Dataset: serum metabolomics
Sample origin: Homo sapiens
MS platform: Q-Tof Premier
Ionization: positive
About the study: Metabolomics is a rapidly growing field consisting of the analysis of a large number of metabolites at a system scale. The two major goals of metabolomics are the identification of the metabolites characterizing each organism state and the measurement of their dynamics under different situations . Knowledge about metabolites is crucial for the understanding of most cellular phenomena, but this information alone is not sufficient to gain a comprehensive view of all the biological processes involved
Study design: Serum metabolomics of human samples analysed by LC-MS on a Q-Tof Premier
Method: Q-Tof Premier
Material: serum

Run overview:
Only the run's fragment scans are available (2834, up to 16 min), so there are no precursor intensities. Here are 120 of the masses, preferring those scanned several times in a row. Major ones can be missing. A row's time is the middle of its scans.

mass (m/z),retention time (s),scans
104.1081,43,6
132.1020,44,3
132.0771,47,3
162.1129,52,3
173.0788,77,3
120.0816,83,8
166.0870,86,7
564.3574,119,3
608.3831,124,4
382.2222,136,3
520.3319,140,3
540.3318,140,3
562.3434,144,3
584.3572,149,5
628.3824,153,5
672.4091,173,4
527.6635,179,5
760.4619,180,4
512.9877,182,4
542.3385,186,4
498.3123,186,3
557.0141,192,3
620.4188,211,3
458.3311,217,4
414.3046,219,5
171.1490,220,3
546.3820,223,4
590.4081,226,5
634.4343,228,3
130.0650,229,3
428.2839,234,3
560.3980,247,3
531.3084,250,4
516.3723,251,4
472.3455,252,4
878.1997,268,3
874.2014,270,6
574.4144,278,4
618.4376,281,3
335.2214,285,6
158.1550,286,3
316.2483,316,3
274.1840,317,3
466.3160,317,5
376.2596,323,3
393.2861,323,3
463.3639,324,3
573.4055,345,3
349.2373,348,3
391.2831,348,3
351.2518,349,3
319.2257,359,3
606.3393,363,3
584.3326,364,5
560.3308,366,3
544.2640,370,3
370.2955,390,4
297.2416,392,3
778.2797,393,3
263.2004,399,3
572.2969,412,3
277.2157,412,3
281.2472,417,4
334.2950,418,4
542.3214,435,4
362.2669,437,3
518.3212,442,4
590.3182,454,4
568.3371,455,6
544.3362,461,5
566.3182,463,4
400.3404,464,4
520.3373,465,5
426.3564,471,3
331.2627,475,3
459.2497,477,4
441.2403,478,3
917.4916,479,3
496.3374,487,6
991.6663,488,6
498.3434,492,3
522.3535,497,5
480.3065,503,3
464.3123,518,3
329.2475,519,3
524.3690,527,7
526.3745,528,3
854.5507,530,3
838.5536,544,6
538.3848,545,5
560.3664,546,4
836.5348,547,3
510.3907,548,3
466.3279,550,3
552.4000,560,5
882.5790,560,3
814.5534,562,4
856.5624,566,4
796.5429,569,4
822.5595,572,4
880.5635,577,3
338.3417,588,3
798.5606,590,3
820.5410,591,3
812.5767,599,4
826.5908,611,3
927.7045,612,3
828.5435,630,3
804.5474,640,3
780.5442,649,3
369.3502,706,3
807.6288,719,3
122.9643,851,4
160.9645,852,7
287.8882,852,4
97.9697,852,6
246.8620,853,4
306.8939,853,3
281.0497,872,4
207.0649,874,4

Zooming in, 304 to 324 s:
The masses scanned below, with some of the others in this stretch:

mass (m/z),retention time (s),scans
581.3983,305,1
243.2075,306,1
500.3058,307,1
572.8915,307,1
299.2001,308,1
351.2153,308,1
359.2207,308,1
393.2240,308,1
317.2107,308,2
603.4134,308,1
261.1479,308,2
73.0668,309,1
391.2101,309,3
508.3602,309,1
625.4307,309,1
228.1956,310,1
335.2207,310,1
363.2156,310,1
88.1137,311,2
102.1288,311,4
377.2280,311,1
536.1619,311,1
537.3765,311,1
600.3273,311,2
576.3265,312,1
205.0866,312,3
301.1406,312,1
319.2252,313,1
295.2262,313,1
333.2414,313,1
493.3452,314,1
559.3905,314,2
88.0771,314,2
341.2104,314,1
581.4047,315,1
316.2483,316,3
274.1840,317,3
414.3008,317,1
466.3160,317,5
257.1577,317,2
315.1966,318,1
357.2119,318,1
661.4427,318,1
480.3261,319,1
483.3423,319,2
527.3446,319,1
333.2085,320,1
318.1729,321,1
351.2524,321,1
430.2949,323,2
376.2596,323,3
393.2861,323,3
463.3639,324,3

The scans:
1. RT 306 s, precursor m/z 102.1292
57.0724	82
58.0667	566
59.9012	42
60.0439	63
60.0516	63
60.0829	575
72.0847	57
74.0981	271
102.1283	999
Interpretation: Precursor loses C2H4 to 74.0981, C3H6 to 60.0829, C2H7N to 57.0724. Small ions: 74.0981 C4H12N+, 58.0667 C3H8N+.

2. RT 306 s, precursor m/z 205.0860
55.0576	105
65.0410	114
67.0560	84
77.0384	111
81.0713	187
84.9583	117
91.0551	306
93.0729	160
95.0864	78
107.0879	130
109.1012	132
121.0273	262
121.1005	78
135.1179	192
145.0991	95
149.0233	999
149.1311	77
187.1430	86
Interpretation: Ion formula probably C12H13O3+. Estimated probability 0.80.
Peak formulas, by exact mass:
77.0384 C6H5+
81.0713 C6H9+
91.0551 C7H7+
121.1005 C9H13+ loss of C3O3
149.0233 C8H5O3+ loss of C4H8

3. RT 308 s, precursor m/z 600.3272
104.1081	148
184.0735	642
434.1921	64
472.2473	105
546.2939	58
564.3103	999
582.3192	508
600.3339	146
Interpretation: Likely the lipid PC 22:5;O (C30H50NO9P, [M+H]+). Estimated probability 0.85.
Peak formulas, by exact mass:
104.1081 C5H14NO+
184.0735 C5H15NO4P+
434.1921 C19H33NO8P+
472.2473 C23H39NO7P+
564.3103 C30H47NO7P+ loss of 2 H2O
582.3192 C30H49NO8P+ loss of H2O
600.3339 C30H51NO9P+ precursor

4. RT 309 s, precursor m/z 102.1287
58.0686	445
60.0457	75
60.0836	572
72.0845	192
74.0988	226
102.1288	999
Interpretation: Precursor loses C2H4 to 74.0988.

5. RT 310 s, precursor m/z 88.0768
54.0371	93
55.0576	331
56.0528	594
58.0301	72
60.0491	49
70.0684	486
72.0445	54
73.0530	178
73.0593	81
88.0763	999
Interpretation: Small ions: 72.0445 C3H6NO+, 58.0301 C2H4NO+.

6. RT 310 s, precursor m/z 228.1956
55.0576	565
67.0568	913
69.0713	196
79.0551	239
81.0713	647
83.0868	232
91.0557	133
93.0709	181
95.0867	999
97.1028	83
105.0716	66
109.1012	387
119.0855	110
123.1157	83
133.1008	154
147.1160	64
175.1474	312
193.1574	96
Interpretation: Composition C13H26NO2+; not identified further. Estimated probability 1.00.
Peak formulas, by exact mass:
69.0713 C5H9+
79.0551 C6H7+
81.0713 C6H9+
83.0868 C6H11+
91.0557 C7H7+
93.0709 C7H9+
95.0867 C7H11+
97.1028 C7H13+
105.0716 C8H9+
109.1012 C8H13+
119.0855 C9H11+
133.1008 C10H13+
175.1474 C13H19+ loss of 2 H2O + NH3

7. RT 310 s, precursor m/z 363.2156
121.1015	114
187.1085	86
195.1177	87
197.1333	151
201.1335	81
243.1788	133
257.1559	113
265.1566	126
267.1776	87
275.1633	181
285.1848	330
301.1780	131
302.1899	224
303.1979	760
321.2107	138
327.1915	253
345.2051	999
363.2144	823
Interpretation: Precursor loses C2H4O2 to 303.1979. Small ions: 121.1015 C9H13+.

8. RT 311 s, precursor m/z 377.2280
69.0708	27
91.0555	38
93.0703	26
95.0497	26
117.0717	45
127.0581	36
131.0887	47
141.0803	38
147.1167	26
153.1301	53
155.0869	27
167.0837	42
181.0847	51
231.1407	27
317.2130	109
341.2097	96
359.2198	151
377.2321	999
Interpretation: Ion formula probably C20H34NaO5+. Estimated probability 0.66.
Peak formulas, by exact mass:
69.0708 C5H9+
91.0555 C7H7+
93.0703 C7H9+
95.0497 C6H7O+
117.0717 C9H9+
147.1167 C11H15+
155.0869 C12H11+
181.0847 C8H14NaO3+
317.2130 C20H29O3+
359.2198 C20H32NaO4+ loss of H2O
377.2321 C20H34NaO5+ precursor

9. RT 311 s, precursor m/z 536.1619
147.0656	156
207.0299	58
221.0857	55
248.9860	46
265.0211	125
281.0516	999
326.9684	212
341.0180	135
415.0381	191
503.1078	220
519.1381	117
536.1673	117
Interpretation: Reads as siloxane background ion. Estimated probability 0.95.

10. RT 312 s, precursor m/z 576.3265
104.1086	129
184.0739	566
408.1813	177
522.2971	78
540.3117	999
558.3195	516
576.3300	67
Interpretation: A weak lead: LPC 20:4;O2, C28H50NO9P, [M+H]+. Estimated probability 0.69.
Peak formulas, by exact mass:
104.1086 C5H14NO+
184.0739 C5H15NO4P+
408.1813 C17H31NO8P+
540.3117 C28H47NO7P+ loss of 2 H2O
558.3195 C28H49NO8P+ loss of H2O
576.3300 C28H51NO9P+ precursor

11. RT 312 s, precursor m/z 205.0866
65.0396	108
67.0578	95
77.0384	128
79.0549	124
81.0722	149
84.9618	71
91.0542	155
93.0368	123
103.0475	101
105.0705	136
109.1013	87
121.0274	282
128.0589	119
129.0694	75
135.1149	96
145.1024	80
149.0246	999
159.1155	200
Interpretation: Ion formula probably C12H13O3+. Estimated probability 0.84.
Peak formulas, by exact mass:
65.0396 C5H5+
77.0384 C6H5+
79.0549 C6H7+
91.0542 C7H7+
105.0705 C8H9+
129.0694 C10H9+ loss of C2H4O3
149.0246 C8H5O3+ loss of C4H8

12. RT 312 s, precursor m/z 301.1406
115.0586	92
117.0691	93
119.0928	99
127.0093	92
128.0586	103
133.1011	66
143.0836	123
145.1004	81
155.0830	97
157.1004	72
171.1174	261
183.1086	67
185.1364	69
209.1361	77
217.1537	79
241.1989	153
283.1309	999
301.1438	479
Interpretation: Ion formula probably C16H22NaO4+. Estimated probability 0.67.
Peak formulas, by exact mass:
133.1011 C10H13+
171.1174 C13H15+
283.1309 C16H20NaO3+ loss of H2O
301.1438 C16H22NaO4+ precursor

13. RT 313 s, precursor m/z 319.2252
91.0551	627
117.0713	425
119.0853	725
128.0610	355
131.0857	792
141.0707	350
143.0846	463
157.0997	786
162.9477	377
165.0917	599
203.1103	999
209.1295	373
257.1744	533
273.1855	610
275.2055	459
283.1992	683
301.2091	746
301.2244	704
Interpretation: Ion C20H31O3+, likely [M+H]+ of C20H30O3; structure open.

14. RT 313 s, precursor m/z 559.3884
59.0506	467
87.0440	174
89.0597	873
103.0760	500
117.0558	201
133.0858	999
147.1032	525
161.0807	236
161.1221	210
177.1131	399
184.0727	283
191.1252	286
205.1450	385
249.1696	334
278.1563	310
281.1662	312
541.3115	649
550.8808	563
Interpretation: Small ions: 117.0558 C5H9O3+, 89.0597 C4H9O2+, 87.0440 C4H7O2+, 59.0506 C3H7O+.

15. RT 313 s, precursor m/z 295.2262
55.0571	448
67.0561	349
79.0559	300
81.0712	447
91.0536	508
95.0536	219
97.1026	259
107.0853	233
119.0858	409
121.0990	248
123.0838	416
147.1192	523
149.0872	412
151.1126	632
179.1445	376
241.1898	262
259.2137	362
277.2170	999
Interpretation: Composition C18H31O3+; not identified further.

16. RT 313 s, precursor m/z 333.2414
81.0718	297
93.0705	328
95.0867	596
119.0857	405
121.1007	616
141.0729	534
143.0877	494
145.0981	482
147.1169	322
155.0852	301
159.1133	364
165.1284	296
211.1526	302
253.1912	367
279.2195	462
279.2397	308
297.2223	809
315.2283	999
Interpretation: Composition C21H33O3+; not identified further.

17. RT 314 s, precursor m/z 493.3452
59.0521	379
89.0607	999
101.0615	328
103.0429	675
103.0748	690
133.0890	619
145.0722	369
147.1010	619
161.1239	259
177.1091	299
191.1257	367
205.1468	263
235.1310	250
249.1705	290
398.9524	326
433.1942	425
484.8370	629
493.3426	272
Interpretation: Small ions: 101.0615 C5H9O2+, 89.0607 C4H9O2+.

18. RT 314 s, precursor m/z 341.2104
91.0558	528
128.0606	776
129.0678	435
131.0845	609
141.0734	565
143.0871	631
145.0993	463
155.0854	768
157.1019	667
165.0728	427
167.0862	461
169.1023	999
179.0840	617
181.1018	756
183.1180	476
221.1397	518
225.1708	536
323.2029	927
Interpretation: Composition C22H29O3+; not identified further. Estimated probability 1.00.
Peak formulas, by exact mass:
91.0558 C7H7+
143.0871 C11H11+
155.0854 C12H11+
157.1019 C12H13+
167.0862 C13H11+
169.1023 C13H13+
181.1018 C14H13+
183.1180 C14H15+
323.2029 C22H27O2+ loss of H2O

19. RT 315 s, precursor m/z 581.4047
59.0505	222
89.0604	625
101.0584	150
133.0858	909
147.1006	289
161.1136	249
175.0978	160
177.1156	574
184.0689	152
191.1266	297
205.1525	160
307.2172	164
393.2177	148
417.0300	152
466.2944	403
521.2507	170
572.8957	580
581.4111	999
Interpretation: Small ions: 89.0604 C4H9O2+, 59.0505 C3H7O+.

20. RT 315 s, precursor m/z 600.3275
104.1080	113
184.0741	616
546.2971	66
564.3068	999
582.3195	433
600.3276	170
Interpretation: Likely the lipid PC 22:5;O (C30H50NO9P, [M+H]+). Estimated probability 0.85.
Peak formulas, by exact mass:
104.1080 C5H14NO+
184.0741 C5H15NO4P+
564.3068 C30H47NO7P+ loss of 2 H2O
582.3195 C30H49NO8P+ loss of H2O
600.3276 C30H51NO9P+ precursor

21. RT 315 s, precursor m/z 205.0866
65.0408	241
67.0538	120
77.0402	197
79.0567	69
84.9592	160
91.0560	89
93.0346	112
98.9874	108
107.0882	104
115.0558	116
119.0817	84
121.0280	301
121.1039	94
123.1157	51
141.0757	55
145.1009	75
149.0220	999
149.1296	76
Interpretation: Ion formula probably C12H13O3+.

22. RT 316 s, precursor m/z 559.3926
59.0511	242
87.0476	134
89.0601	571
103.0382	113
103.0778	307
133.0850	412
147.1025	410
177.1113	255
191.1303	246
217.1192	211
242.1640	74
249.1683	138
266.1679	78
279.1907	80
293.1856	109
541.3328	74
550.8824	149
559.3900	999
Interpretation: Small ions: 103.0382 C4H7O3+, 89.0601 C4H9O2+.

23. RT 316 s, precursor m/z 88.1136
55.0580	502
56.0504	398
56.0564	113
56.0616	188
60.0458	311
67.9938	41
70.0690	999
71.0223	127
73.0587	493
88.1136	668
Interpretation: No annotation.

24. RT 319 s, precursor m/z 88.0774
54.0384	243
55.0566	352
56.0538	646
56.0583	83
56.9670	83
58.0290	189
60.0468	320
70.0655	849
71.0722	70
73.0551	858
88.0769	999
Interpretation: Precursor loses C2H4 to 60.0468. Small ions: 70.0655 C4H8N+, 58.0290 C2H4NO+.

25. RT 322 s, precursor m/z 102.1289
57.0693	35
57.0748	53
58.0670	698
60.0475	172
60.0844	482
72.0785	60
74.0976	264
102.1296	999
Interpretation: Precursor loses C2H4 to 74.0976. Small ions: 74.0976 C4H12N+, 57.0693 C4H9+.

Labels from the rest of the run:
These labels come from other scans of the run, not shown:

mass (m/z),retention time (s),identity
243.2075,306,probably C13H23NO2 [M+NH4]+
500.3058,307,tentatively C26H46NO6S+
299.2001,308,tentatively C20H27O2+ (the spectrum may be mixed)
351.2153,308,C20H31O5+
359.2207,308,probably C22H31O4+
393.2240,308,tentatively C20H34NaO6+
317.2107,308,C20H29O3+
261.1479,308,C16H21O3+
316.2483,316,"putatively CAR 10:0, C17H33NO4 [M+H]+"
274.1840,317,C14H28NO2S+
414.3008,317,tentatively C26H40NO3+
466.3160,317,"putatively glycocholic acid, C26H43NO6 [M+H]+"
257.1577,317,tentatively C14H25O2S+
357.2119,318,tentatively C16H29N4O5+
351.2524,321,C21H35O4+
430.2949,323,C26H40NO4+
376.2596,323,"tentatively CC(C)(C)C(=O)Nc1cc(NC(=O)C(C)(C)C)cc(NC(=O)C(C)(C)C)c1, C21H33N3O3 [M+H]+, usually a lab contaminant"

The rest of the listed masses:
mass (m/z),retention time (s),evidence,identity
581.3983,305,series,"likely an ethoxylated polymer, in a series 44.026 Da apart in neutral mass"
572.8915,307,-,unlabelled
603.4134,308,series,"likely an ethoxylated polymer, in a series 44.026 Da apart in neutral mass"
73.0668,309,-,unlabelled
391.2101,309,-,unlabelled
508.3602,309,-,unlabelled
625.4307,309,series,"likely an ethoxylated polymer, in a series 44.026 Da apart in neutral mass"
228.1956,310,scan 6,C13H26NO2+
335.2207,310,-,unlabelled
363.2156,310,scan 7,unlabelled
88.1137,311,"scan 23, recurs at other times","unlabelled (perhaps background, or a peak's tail)"
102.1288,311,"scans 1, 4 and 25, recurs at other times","unlabelled (perhaps background, or a peak's tail)"
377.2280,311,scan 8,tentatively C20H34NaO5+
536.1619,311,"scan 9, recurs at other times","probably a siloxane background ion (perhaps background, or a peak's tail)"
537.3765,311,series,"likely an ethoxylated polymer, in a series 44.026 Da apart in neutral mass"
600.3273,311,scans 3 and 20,"likely PC 22:5;O, C30H50NO9P [M+H]+"
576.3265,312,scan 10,"tentatively LPC 20:4;O2, C28H50NO9P [M+H]+"
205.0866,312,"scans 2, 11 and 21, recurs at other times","tentatively C12H13O3+ (perhaps background, or a peak's tail)"
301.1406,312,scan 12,tentatively C16H22NaO4+
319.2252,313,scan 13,probably C20H30O3 [M+H]+
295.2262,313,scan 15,probably C18H31O3+
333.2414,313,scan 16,probably C21H33O3+
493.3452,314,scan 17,unlabelled
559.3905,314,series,"likely an ethoxylated polymer, in a series 44.026 Da apart in neutral mass"
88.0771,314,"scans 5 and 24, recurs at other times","unlabelled (perhaps background, or a peak's tail)"
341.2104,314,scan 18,C22H29O3+
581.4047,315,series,"likely an ethoxylated polymer, in a series 44.026 Da apart in neutral mass"
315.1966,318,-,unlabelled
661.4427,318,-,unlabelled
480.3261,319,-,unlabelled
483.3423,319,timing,probably [M+NH4]+ of the molecule that gives 466.3160 (putatively glycocholic acid)
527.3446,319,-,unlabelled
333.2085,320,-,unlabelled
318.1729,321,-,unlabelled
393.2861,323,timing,"probably [M+NH4]+ of the molecule that gives 376.2596 (C21H33N3O3), usually a lab contaminant"
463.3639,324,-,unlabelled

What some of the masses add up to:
- At 317 s, 2 masses probably come from one molecule, putatively glycocholic acid (C26H43NO6): 466.3160 [M+H]+ and 483.3423 [M+NH4]+.
- At 323 s, 2 masses probably come from one molecule, tentatively CC(C)(C)C(=O)Nc1cc(NC(=O)C(C)(C)C)cc(NC(=O)C(C)(C)C)c1 (C21H33N3O3), usually a lab contaminant: 376.2596 [M+H]+ and 393.2861 [M+NH4]+.